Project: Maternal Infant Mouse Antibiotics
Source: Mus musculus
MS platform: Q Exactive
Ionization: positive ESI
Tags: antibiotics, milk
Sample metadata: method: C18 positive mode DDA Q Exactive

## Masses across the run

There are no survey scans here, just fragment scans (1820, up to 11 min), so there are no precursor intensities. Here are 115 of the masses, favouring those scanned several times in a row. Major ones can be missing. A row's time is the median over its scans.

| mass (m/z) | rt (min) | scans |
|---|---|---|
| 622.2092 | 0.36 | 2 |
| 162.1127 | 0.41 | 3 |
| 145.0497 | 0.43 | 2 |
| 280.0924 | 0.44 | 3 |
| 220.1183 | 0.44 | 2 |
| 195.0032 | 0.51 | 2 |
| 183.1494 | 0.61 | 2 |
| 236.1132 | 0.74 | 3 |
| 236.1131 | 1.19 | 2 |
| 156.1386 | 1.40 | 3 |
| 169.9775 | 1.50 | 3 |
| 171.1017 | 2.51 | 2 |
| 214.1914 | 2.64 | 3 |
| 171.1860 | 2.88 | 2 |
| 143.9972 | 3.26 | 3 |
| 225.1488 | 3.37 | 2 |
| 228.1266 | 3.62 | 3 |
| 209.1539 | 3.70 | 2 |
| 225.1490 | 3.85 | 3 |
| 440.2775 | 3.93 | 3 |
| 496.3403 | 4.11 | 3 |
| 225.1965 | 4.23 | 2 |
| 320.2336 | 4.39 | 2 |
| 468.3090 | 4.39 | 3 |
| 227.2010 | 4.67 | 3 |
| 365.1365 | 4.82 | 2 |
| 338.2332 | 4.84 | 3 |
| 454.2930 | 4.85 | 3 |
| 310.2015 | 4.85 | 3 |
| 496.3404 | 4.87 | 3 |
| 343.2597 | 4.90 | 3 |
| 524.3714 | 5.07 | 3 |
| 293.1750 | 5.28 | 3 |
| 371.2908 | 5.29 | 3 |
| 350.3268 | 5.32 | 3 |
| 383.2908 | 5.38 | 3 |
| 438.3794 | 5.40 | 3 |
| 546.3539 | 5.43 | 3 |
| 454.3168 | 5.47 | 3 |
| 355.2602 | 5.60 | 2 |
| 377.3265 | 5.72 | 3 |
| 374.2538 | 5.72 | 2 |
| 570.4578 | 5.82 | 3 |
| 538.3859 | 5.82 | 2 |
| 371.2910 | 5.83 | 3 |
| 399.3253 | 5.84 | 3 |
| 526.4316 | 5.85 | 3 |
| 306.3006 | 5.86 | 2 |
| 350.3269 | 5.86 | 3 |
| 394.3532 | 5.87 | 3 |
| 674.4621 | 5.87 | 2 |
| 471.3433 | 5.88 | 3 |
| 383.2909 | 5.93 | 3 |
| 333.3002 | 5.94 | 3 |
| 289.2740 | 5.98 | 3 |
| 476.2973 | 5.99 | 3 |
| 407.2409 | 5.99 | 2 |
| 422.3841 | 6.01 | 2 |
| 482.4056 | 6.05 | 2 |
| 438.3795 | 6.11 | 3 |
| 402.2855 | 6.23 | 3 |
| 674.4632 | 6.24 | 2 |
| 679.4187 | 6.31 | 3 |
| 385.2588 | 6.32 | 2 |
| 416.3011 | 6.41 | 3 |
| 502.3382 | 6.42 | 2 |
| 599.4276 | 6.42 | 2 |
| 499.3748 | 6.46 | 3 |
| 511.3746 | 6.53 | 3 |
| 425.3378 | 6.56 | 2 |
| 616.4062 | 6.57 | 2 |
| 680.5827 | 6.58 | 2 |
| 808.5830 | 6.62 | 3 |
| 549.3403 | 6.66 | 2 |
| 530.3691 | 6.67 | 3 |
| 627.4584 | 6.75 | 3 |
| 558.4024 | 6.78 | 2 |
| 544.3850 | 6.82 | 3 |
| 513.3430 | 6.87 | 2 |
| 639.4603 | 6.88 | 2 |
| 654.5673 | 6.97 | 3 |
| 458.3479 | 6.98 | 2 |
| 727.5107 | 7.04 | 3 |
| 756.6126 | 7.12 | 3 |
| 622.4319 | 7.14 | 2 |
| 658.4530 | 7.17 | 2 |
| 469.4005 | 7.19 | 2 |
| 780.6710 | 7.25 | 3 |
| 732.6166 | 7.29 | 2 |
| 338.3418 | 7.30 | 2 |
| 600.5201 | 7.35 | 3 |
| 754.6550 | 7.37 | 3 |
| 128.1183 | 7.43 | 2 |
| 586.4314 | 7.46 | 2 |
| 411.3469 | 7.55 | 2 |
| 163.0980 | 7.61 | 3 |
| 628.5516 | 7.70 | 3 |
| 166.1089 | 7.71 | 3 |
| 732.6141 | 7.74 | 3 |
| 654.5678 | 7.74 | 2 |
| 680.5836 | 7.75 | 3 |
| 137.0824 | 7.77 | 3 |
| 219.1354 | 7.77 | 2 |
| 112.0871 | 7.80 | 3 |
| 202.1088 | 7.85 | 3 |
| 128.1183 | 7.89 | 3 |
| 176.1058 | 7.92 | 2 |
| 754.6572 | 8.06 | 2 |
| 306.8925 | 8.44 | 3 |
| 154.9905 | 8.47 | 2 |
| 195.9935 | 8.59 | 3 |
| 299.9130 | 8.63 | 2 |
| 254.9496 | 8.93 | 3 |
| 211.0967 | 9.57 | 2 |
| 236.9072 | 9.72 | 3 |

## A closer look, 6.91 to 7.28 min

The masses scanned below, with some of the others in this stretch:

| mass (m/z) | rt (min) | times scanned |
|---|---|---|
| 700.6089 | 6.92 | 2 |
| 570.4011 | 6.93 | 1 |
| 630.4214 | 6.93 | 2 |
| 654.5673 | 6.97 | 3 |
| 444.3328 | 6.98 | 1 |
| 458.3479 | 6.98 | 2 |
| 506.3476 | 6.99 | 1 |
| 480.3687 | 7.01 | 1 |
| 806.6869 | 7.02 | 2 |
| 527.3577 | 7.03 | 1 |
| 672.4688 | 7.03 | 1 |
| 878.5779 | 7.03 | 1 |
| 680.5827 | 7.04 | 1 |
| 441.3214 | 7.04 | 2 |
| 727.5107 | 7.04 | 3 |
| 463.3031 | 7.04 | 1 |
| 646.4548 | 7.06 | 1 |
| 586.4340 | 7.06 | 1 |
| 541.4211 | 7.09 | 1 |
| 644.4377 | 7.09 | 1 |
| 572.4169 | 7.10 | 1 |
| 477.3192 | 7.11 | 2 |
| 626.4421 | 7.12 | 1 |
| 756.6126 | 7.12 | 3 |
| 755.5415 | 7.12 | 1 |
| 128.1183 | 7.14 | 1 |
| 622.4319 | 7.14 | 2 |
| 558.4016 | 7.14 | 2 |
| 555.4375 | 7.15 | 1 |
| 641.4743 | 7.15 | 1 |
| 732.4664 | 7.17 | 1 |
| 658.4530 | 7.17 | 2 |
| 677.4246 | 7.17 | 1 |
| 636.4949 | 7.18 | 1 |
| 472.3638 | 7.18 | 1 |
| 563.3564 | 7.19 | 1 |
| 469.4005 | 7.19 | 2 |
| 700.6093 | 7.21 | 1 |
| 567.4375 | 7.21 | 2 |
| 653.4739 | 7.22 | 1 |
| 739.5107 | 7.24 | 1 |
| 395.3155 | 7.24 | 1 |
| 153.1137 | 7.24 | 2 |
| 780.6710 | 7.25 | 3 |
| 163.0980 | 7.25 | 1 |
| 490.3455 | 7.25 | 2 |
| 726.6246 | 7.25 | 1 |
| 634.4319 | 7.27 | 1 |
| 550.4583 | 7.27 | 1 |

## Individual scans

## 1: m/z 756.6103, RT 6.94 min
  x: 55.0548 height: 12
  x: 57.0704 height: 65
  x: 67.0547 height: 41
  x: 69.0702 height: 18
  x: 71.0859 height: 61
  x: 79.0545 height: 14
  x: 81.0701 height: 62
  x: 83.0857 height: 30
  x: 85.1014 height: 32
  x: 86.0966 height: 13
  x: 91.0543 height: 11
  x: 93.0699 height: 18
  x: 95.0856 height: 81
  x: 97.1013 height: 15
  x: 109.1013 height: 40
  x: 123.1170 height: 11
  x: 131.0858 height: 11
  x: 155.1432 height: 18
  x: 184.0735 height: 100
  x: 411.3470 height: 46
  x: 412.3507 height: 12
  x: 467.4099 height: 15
Low-mass fragments fit 155.1432 C10H19O+, 131.0858 C10H11+, 123.1170 C9H15+, 109.1013 C8H13+, 97.1013 C7H13+, 95.0856 C7H11+, 93.0699 C7H9+, 91.0543 C7H7+, 86.0966 C5H12N+, 85.1014 C6H13+, 83.0857 C6H11+, 81.0701 C6H9+, 79.0545 C6H7+, 71.0859 C5H11+, 69.0702 C5H9+, 67.0547 C5H7+, 57.0704 C4H9+, 55.0548 C4H7+.

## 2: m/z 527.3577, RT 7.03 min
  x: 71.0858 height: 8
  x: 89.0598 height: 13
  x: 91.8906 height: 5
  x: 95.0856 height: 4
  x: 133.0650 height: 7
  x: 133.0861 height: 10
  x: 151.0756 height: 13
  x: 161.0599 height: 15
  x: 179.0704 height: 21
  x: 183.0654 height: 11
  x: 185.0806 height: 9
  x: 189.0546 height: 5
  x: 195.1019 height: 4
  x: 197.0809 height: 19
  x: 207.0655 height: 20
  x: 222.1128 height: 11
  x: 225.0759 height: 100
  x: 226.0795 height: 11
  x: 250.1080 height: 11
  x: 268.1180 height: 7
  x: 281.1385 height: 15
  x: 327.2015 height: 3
Low-mass fragments fit 151.0756 C9H11O2+, 133.0861 C6H13O3+, 89.0598 C4H9O2+, 71.0858 C5H11+.

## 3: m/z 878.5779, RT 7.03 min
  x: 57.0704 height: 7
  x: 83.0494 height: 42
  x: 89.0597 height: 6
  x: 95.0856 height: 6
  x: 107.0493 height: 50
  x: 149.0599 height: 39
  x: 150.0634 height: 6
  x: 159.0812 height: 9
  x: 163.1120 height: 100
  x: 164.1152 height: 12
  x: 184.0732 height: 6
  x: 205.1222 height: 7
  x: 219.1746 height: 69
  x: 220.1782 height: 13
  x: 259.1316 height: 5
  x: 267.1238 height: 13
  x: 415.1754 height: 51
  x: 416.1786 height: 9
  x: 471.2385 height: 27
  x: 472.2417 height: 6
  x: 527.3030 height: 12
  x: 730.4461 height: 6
Ion C52H80NO10+, likely [M+NH4]+ of C52H76O10; structure open. A better scan would help confirm this.
Annotated peaks: m/z 527.3030 C34H41NO4+•; m/z 471.2385 C27H35O7+; m/z 415.1754 C23H27O7+; m/z 267.1238 C14H19O5+; m/z 219.1746 C15H23O+; m/z 205.1222 C13H17O2+; m/z 163.1120 C11H15O+; m/z 159.0812 C11H11O+; m/z 149.0599 C9H9O2+; m/z 107.0493 C7H7O+; m/z 95.0856 C7H11+; m/z 83.0494 C5H7O+; m/z 57.0704 C4H9+

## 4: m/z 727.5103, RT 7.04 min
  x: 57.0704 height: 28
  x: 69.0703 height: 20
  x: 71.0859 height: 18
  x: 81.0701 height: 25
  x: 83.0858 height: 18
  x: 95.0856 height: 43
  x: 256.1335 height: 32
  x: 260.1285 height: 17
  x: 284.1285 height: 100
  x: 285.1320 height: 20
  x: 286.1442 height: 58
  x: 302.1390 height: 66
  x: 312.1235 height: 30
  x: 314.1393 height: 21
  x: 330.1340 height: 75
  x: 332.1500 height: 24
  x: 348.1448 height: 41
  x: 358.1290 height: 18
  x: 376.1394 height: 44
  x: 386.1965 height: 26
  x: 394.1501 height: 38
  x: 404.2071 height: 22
Best ion formula, uncertain: C39H71N2O10+. Another ion of the same compound would help confirm this.
Annotated peaks: m/z 394.1501 C19H24NO8+; m/z 386.1965 C22H28NO5+; m/z 376.1394 C19H22NO7+; m/z 358.1290 C19H20NO6+; m/z 348.1448 C18H22NO6+; m/z 332.1500 C18H22NO5+; m/z 330.1340 C18H20NO5+; m/z 314.1393 C18H20NO4+; m/z 312.1235 C18H18NO4+; m/z 302.1390 C17H20NO4+; m/z 286.1442 C17H20NO3+; m/z 284.1285 C17H18NO3+; m/z 260.1285 C15H18NO3+; m/z 256.1335 C16H18NO2+; m/z 95.0856 C7H11+; m/z 83.0858 C6H11+; m/z 81.0701 C6H9+; m/z 71.0859 C5H11+; m/z 69.0703 C5H9+; m/z 57.0704 C4H9+

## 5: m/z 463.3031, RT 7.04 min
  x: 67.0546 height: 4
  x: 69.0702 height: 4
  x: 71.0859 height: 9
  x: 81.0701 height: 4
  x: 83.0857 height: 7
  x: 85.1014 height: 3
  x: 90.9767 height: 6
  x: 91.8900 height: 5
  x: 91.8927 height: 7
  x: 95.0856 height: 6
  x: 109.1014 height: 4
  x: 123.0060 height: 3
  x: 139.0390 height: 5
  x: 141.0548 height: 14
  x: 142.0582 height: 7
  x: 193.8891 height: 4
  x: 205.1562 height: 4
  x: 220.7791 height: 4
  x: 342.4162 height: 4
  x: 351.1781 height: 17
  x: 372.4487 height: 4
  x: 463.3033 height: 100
Best ion formula, uncertain: C25H44NaO6+. Another ion of the same compound would help confirm this.
Annotated peaks: m/z 463.3033 C25H44NaO6+ (precursor); m/z 351.1781 C17H28NaO6+; m/z 205.1562 C12H22NaO+; m/z 141.0548 C7H9O3+; m/z 139.0390 C7H7O3+; m/z 123.0060 C4H4NaO3+; m/z 109.1014 C8H13+; m/z 95.0856 C7H11+; m/z 85.1014 C6H13+; m/z 83.0857 C6H11+; m/z 81.0701 C6H9+; m/z 71.0859 C5H11+; m/z 69.0702 C5H9+; m/z 67.0546 C5H7+

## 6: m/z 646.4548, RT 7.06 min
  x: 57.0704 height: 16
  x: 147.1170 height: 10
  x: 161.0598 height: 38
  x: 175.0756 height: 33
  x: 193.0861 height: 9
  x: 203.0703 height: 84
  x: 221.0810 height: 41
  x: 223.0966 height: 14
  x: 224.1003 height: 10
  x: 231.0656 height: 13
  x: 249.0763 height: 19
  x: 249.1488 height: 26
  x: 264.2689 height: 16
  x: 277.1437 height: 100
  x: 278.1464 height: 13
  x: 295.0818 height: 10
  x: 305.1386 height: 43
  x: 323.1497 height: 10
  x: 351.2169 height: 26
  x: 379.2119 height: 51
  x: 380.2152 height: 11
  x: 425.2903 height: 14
Low-mass fragments fit 147.1170 C11H15+, 57.0704 C4H9+.

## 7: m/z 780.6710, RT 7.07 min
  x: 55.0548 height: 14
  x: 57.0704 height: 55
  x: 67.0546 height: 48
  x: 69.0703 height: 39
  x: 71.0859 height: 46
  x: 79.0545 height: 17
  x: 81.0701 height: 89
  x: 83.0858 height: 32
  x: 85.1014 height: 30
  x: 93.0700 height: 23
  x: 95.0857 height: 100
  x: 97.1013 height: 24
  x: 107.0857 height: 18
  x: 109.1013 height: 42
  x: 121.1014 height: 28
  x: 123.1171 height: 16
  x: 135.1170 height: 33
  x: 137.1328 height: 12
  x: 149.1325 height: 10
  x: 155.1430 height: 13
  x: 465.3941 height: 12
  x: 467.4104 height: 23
Ion C47H90NO7+, likely [M+NH4]+ of C47H86O7; structure open.
Annotated peaks: m/z 467.4104 C29H55O4+; m/z 465.3941 C29H53O4+; m/z 155.1430 C10H19O+; m/z 149.1325 C11H17+; m/z 137.1328 C10H17+; m/z 135.1170 C10H15+; m/z 123.1171 C9H15+; m/z 121.1014 C9H13+; m/z 109.1013 C8H13+; m/z 107.0857 C8H11+; m/z 97.1013 C7H13+; m/z 95.0857 C7H11+; m/z 93.0700 C7H9+; m/z 85.1014 C6H13+; m/z 83.0858 C6H11+; m/z 81.0701 C6H9+; m/z 79.0545 C6H7+; m/z 71.0859 C5H11+; m/z 69.0703 C5H9+; m/z 67.0546 C5H7+; m/z 57.0704 C4H9+; m/z 55.0548 C4H7+

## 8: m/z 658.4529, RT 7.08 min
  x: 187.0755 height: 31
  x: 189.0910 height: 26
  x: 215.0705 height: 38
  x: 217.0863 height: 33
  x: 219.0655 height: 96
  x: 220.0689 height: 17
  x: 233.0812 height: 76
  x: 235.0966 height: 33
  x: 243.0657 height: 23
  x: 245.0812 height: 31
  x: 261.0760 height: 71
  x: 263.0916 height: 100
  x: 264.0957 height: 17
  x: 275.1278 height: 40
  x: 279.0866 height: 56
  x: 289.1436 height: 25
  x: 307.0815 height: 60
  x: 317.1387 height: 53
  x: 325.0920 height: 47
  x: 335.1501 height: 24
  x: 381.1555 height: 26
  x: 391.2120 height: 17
No confident match or formula.

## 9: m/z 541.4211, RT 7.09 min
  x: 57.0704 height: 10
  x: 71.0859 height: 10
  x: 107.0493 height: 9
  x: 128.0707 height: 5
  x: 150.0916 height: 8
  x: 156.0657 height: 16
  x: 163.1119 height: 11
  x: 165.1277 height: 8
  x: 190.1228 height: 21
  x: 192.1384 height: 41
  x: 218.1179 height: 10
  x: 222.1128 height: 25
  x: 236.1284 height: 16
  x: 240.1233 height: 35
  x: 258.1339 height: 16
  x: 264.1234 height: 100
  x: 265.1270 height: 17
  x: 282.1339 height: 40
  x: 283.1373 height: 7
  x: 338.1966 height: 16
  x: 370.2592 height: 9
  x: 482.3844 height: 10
Ranked ion formulas (unconfirmed): C30H57N2O6+ 0.57. If C30H57N2O6+: assigned ions: 482.3844 C28H52NO5+, 370.2592 C20H36NO5+, 282.1339 C14H20NO5+, 264.1234 C14H18NO4+, 258.1339 C12H20NO5+, 240.1233 C12H18NO4+, 236.1284 C13H18NO3+, 222.1128 C12H16NO3+, 218.1179 C13H16NO2+, 192.1384 C12H18NO+, 190.1228 C12H16NO+, 165.1277 C11H17O+, 163.1119 C11H15O+, 156.0657 C7H10NO3+, 150.0916 C9H12NO+, 128.0707 C6H10NO2+, 107.0493 C7H7O+, 71.0859 C5H11+, 57.0704 C4H9+.

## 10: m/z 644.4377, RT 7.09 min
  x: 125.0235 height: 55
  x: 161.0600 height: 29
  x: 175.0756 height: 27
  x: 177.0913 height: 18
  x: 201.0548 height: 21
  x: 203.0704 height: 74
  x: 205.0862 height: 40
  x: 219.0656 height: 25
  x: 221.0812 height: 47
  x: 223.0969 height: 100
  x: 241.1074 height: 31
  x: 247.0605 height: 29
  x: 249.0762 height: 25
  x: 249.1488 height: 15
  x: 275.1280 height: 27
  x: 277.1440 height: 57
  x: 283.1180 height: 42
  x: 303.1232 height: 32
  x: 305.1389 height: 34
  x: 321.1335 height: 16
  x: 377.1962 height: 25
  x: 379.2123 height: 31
Low-mass fragments fit 125.0235 C6H5O3+.

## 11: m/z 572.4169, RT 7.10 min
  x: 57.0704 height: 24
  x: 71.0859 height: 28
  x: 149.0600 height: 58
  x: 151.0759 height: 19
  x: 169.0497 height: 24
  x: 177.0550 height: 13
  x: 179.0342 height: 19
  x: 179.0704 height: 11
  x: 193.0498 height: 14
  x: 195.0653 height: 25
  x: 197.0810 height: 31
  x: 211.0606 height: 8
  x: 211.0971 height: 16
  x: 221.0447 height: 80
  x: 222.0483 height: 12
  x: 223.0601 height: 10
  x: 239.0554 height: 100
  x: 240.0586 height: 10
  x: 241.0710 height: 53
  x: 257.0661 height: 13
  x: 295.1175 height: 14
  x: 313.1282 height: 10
Best ion formula, uncertain: C31H58NO8+.
Annotated peaks: m/z 313.1282 C15H21O7+; m/z 295.1175 C15H19O6+; m/z 257.0661 C11H13O7+; m/z 241.0710 C11H13O6+; m/z 239.0554 C11H11O6+; m/z 223.0601 C11H11O5+; m/z 221.0447 C11H9O5+; m/z 211.0971 C11H15O4+; m/z 211.0606 C10H11O5+; m/z 197.0810 C10H13O4+; m/z 195.0653 C10H11O4+; m/z 193.0498 C10H9O4+; m/z 179.0704 C10H11O3+; m/z 179.0342 C9H7O4+; m/z 177.0550 C10H9O3+; m/z 169.0497 C8H9O4+; m/z 151.0759 C9H11O2+; m/z 149.0600 C9H9O2+; m/z 71.0859 C5H11+; m/z 57.0704 C4H9+

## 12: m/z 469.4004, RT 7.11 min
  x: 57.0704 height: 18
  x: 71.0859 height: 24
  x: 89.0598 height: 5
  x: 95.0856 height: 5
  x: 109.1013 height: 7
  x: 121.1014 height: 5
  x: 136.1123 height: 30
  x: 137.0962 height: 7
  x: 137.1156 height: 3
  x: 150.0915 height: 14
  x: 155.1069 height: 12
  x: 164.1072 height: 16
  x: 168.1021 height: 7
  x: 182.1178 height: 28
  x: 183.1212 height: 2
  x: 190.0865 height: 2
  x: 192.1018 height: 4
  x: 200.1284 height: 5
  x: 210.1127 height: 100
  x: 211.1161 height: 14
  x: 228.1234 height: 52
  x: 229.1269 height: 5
Ranked ion formulas (unconfirmed): C27H53N2O4+ 0.74. If C27H53N2O4+: assigned ions: 228.1234 C11H18NO4+, 210.1127 C11H16NO3+, 200.1284 C10H18NO3+, 192.1018 C11H14NO2+, 182.1178 C10H16NO2+, 168.1021 C9H14NO2+, 164.1072 C10H14NO+, 155.1069 C9H15O2+, 150.0915 C9H12NO+, 137.0962 C9H13O+, 136.1123 C9H14N+, 121.1014 C9H13+, 109.1013 C8H13+, 95.0856 C7H11+, 71.0859 C5H11+, 57.0704 C4H9+.

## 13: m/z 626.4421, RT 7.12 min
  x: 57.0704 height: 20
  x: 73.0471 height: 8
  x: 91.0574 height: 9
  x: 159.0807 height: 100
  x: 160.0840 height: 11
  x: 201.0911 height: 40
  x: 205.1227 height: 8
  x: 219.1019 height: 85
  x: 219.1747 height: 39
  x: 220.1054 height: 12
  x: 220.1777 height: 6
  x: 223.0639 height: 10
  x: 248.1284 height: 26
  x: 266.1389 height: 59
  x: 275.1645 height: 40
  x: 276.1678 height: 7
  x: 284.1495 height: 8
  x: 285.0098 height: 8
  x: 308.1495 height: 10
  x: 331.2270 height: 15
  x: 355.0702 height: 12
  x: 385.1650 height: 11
Best ion formula, uncertain: C38H60NO6+.
Annotated peaks: m/z 385.1650 C22H25O6+; m/z 331.2270 C21H31O3+; m/z 308.1495 C16H22NO5+; m/z 284.1495 C14H22NO5+; m/z 275.1645 C17H23O3+; m/z 266.1389 C14H20NO4+; m/z 248.1284 C14H18NO3+; m/z 219.1747 C15H23O+; m/z 219.1019 C13H15O3+; m/z 205.1227 C13H17O2+; m/z 201.0911 C13H13O2+; m/z 159.0807 C11H11O+; m/z 57.0704 C4H9+

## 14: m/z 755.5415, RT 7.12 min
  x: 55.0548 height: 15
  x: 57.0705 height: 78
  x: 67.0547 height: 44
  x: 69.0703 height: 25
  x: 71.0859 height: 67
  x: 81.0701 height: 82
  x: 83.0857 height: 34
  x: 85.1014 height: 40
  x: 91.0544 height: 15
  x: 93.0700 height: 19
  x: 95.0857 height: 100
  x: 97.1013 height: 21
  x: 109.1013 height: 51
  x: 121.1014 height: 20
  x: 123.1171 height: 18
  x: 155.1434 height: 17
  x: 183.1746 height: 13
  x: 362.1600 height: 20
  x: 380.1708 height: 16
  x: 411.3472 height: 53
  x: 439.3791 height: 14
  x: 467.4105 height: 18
Ranked ion formulas (unconfirmed): C41H75N2O10+ 0.21. Low-mass fragments fit 155.1434 C10H19O+, 123.1171 C9H15+, 121.1014 C9H13+, 109.1013 C8H13+, 97.1013 C7H13+, 95.0857 C7H11+, 93.0700 C7H9+, 91.0544 C7H7+, 85.1014 C6H13+, 83.0857 C6H11+, 81.0701 C6H9+, 71.0859 C5H11+, 69.0703 C5H9+, 67.0547 C5H7+, 57.0705 C4H9+.

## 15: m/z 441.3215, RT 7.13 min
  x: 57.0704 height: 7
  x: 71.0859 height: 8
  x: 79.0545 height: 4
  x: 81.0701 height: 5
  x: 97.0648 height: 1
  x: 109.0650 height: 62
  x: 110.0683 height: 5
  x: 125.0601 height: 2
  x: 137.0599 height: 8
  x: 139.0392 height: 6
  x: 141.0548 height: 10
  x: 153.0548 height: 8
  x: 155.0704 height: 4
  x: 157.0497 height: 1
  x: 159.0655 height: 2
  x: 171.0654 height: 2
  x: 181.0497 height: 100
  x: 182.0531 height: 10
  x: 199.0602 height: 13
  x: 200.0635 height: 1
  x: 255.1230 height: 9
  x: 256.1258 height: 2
Best ion formula, uncertain: C25H45O6+.
Annotated peaks: m/z 255.1230 C13H19O5+; m/z 199.0602 C9H11O5+; m/z 181.0497 C9H9O4+; m/z 155.0704 C8H11O3+; m/z 153.0548 C8H9O3+; m/z 141.0548 C7H9O3+; m/z 139.0392 C7H7O3+; m/z 137.0599 C8H9O2+; m/z 109.0650 C7H9O+; m/z 81.0701 C6H9+; m/z 71.0859 C5H11+; m/z 57.0704 C4H9+
Structure candidates for C25H44O6 [M+H]+, most likely first: 3,4-bis(2-ethylhexoxycarbonyl)cyclohexane-1-carboxylic acid, CCCCC(CC)COC(=O)C1CCC(C(=O)O)CC1C(=O)OCC(CC)CCCC: 9%; 3,5-bis(2-ethylhexoxycarbonyl)cyclohexane-1-carboxylic acid, CCCCC(CC)COC(=O)C1CC(C(=O)O)CC(C(=O)OCC(CC)CCCC)C1: 5%; 2,5-bis(2-ethylhexoxycarbonyl)cyclohexane-1-carboxylic acid, CCCCC(CC)COC(=O)C1CCC(C(=O)OCC(CC)CCCC)C(C(=O)O)C1: 5%; CC(C)CCCCCOC(=O)C1CCC(C(=O)O)CC1C(=O)OCCCCCC(C)C: 4%; 3,4-bis(octoxycarbonyl)cyclohexane-1-carboxylic acid, CCCCCCCCOC(=O)C1CCC(C(=O)O)CC1C(=O)OCCCCCCCC: 3%; other: 74%

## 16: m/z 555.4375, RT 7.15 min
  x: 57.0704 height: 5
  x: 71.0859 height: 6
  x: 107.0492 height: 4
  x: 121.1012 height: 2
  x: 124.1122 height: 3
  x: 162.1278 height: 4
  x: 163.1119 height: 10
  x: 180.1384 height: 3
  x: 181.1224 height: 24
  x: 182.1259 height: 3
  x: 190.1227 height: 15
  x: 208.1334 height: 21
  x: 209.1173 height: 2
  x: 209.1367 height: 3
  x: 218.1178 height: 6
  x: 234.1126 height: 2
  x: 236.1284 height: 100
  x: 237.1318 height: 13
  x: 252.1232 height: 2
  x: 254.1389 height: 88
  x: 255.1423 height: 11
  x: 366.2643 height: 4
Best ion formula, uncertain: C31H59N2O6+.
Annotated peaks: m/z 254.1389 C13H20NO4+; m/z 236.1284 C13H18NO3+; m/z 218.1178 C13H16NO2+; m/z 208.1334 C12H18NO2+; m/z 190.1227 C12H16NO+; m/z 181.1224 C11H17O2+; m/z 163.1119 C11H15O+; m/z 162.1278 C11H16N+; m/z 71.0859 C5H11+; m/z 57.0704 C4H9+

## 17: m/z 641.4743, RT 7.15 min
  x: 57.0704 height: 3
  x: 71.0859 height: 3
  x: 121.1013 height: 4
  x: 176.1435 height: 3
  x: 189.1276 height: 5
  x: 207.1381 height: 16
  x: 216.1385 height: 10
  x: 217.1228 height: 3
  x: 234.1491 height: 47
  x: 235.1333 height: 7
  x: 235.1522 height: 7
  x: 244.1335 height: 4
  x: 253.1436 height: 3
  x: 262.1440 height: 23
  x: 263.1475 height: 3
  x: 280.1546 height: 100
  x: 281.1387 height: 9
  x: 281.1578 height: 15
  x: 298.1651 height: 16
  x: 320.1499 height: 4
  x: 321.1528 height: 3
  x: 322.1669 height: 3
Best ion formula, uncertain: C35H65N2O8+.
Annotated peaks: m/z 320.1499 C17H22NO5+; m/z 298.1651 C15H24NO5+; m/z 281.1387 C15H21O5+; m/z 280.1546 C15H22NO4+; m/z 262.1440 C15H20NO3+; m/z 235.1333 C14H19O3+; m/z 234.1491 C14H20NO2+; m/z 216.1385 C14H18NO+; m/z 207.1381 C13H19O2+; m/z 189.1276 C13H17O+

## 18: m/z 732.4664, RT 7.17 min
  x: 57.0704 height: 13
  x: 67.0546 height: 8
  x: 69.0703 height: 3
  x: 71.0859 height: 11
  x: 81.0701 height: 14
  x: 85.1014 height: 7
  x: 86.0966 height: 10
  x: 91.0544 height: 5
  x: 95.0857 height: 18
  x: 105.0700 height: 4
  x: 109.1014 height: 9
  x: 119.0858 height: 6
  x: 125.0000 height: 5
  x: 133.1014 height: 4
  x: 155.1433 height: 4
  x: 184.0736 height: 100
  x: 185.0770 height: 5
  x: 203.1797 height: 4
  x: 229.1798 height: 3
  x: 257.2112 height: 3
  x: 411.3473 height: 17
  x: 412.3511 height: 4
Ranked ion formulas (unconfirmed): C39H67NNaO10+ 0.35. Low-mass fragments fit 119.0858 C9H11+, 109.1014 C8H13+, 95.0857 C7H11+, 91.0544 C7H7+, 86.0966 C5H12N+, 85.1014 C6H13+, 81.0701 C6H9+, 71.0859 C5H11+, 67.0546 C5H7+, 57.0704 C4H9+.

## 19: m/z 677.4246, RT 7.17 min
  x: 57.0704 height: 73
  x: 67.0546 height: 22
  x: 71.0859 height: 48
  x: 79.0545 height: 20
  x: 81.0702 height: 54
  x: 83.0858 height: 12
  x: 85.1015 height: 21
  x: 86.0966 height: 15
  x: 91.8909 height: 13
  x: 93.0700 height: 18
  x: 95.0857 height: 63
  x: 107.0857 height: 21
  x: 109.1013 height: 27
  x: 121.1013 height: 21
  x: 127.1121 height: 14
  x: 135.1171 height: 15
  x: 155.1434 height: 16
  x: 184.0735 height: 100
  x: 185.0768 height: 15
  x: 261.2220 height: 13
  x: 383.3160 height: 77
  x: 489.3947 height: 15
Low-mass fragments fit 155.1434 C10H19O+, 135.1171 C10H15+, 127.1121 C8H15O+, 121.1013 C9H13+, 109.1013 C8H13+, 107.0857 C8H11+, 95.0857 C7H11+, 93.0700 C7H9+, 86.0966 C5H12N+, 85.1015 C6H13+, 83.0858 C6H11+, 81.0702 C6H9+, 79.0545 C6H7+, 71.0859 C5H11+, 67.0546 C5H7+, 57.0704 C4H9+.

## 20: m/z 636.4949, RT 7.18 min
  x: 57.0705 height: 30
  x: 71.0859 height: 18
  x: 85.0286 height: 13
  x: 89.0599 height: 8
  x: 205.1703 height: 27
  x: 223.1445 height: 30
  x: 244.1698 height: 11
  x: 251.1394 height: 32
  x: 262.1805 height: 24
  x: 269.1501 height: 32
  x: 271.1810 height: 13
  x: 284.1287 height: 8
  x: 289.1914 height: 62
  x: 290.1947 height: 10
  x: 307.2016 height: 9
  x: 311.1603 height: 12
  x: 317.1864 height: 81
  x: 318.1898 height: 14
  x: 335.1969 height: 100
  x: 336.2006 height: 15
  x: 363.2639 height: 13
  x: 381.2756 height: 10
Ranked ion formulas (unconfirmed): C36H66N3O6+ 0.43. Low-mass fragments fit 89.0599 C4H9O2+, 85.0286 C4H5O2+, 71.0859 C5H11+, 57.0705 C4H9+.

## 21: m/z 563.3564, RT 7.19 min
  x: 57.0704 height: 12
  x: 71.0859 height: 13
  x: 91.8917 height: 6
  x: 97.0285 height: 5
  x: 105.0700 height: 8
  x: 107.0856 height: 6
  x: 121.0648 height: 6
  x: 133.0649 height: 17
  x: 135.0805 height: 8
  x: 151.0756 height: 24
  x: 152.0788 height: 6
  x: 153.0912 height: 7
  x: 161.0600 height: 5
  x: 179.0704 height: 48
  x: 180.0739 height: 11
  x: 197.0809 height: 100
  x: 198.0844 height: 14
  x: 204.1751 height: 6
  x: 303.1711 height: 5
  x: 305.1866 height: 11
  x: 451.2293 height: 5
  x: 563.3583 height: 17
Ion C30H52NaO8+, likely [M+Na]+ of C30H52O8; structure open. Another ion of the same compound would help confirm this.
Annotated peaks: m/z 563.3583 C30H52NaO8+ (precursor); m/z 197.0809 C10H13O4+; m/z 179.0704 C10H11O3+; m/z 161.0600 C10H9O2+; m/z 153.0912 C9H13O2+; m/z 151.0756 C9H11O2+; m/z 135.0805 C9H11O+; m/z 133.0649 C9H9O+; m/z 121.0648 C8H9O+; m/z 107.0856 C8H11+; m/z 105.0700 C8H9+; m/z 97.0285 C5H5O2+; m/z 71.0859 C5H11+; m/z 57.0704 C4H9+

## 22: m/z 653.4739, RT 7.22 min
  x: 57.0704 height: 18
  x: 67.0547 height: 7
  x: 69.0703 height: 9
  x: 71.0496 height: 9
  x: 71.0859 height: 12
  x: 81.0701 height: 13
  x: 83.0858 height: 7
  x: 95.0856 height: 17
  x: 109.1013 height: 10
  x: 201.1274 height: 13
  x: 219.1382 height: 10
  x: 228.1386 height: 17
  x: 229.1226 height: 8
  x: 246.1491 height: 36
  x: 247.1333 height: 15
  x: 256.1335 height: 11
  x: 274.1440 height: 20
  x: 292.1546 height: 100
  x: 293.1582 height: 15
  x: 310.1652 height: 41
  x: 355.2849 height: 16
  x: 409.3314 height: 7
Best ion formula, uncertain: C36H65N2O8+.
Annotated peaks: m/z 409.3314 C25H45O4+; m/z 355.2849 C21H39O4+; m/z 310.1652 C16H24NO5+; m/z 292.1546 C16H22NO4+; m/z 274.1440 C16H20NO3+; m/z 256.1335 C16H18NO2+; m/z 247.1333 C15H19O3+; m/z 246.1491 C15H20NO2+; m/z 229.1226 C15H17O2+; m/z 228.1386 C15H18NO+; m/z 219.1382 C14H19O2+; m/z 201.1274 C14H17O+; m/z 109.1013 C8H13+; m/z 95.0856 C7H11+; m/z 83.0858 C6H11+; m/z 81.0701 C6H9+; m/z 71.0859 C5H11+; m/z 71.0496 C4H7O+; m/z 69.0703 C5H9+; m/z 67.0547 C5H7+; m/z 57.0704 C4H9+

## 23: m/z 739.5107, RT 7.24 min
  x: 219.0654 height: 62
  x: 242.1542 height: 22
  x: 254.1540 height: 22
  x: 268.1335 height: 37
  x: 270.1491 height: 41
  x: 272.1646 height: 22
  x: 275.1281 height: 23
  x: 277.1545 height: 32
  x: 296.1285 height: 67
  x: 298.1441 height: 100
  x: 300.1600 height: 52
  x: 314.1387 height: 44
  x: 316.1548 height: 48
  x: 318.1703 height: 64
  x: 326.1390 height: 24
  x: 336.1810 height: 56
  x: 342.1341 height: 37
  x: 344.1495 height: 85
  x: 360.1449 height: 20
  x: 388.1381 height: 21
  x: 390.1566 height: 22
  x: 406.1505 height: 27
Ranked ion formulas (unconfirmed): C40H71N2O10+ 0.59. If C40H71N2O10+: assigned ions: 406.1505 C20H24NO8+, 390.1566 C20H24NO7+, 360.1449 C19H22NO6+, 344.1495 C19H22NO5+, 342.1341 C19H20NO5+, 336.1810 C18H26NO5+, 326.1390 C19H20NO4+, 318.1703 C18H24NO4+, 316.1548 C18H22NO4+, 314.1387 C18H20NO4+, 300.1600 C18H22NO3+, 298.1441 C18H20NO3+, 296.1285 C18H18NO3+, 277.1545 C15H21N2O3+, 275.1281 C16H19O4+, 272.1646 C17H22NO2+, 270.1491 C17H20NO2+, 268.1335 C17H18NO2+, 254.1540 C17H20NO+, 242.1542 C16H20NO+, 219.0654 C12H11O4+.

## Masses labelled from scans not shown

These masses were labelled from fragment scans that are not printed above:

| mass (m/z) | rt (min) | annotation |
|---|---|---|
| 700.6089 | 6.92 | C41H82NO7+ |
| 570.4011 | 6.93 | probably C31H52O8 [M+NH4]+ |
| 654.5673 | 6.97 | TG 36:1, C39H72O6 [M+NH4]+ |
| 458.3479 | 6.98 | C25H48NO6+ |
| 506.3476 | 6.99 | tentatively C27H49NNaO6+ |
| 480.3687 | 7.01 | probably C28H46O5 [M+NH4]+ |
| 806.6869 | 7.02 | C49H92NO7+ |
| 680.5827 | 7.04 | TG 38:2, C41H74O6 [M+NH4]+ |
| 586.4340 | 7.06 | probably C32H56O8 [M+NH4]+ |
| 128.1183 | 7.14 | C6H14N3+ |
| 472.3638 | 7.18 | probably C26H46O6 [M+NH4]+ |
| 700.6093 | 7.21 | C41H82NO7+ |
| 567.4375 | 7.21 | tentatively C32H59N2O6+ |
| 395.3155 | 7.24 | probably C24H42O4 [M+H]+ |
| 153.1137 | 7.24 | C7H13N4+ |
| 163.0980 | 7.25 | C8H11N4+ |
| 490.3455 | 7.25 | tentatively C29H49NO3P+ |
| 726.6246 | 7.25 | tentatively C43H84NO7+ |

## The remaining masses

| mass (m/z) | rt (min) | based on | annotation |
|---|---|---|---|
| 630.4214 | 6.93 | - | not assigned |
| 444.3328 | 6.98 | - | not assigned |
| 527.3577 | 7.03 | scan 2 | not assigned |
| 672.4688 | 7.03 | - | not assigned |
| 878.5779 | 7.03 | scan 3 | probably C52H76O10 [M+NH4]+ |
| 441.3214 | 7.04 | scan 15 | tentatively C25H45O6+ |
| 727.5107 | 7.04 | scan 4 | tentatively C39H71N2O10+ |
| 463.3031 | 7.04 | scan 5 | tentatively C25H44NaO6+ |
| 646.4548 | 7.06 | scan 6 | not assigned |
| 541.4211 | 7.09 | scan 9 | not assigned |
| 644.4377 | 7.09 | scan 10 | not assigned |
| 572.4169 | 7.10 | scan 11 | tentatively C31H58NO8+ |
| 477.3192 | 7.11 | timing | probably [M+Na]+ of the molecule that gives 472.3638 (C26H46O6) |
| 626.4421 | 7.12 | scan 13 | tentatively C38H60NO6+ |
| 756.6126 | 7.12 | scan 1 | not assigned |
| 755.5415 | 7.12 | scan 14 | not assigned |
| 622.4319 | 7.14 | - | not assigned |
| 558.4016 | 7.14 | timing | probably [M+NH4]+ of the molecule that gives 563.3564 (C30H52O8) |
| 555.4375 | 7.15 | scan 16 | tentatively C31H59N2O6+ |
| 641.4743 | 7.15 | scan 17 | tentatively C35H65N2O8+ |
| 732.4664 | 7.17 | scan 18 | not assigned |
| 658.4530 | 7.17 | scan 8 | not assigned |
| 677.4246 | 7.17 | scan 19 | not assigned |
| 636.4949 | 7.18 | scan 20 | not assigned |
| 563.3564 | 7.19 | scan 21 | probably C30H52O8 [M+Na]+ |
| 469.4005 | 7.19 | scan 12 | not assigned |
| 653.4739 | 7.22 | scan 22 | tentatively C36H65N2O8+ |
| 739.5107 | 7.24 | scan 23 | not assigned |
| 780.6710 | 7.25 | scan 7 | probably C47H86O7 [M+NH4]+ |
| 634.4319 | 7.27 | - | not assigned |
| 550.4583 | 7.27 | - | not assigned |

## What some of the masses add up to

- At 7.18 min, 2 masses probably come from one molecule, C26H46O6: 472.3638 [M+NH4]+ and 477.3192 [M+Na]+.
- At 7.19 min, 2 masses probably come from one molecule, C30H52O8: 563.3564 [M+Na]+ and 558.4016 [M+NH4]+.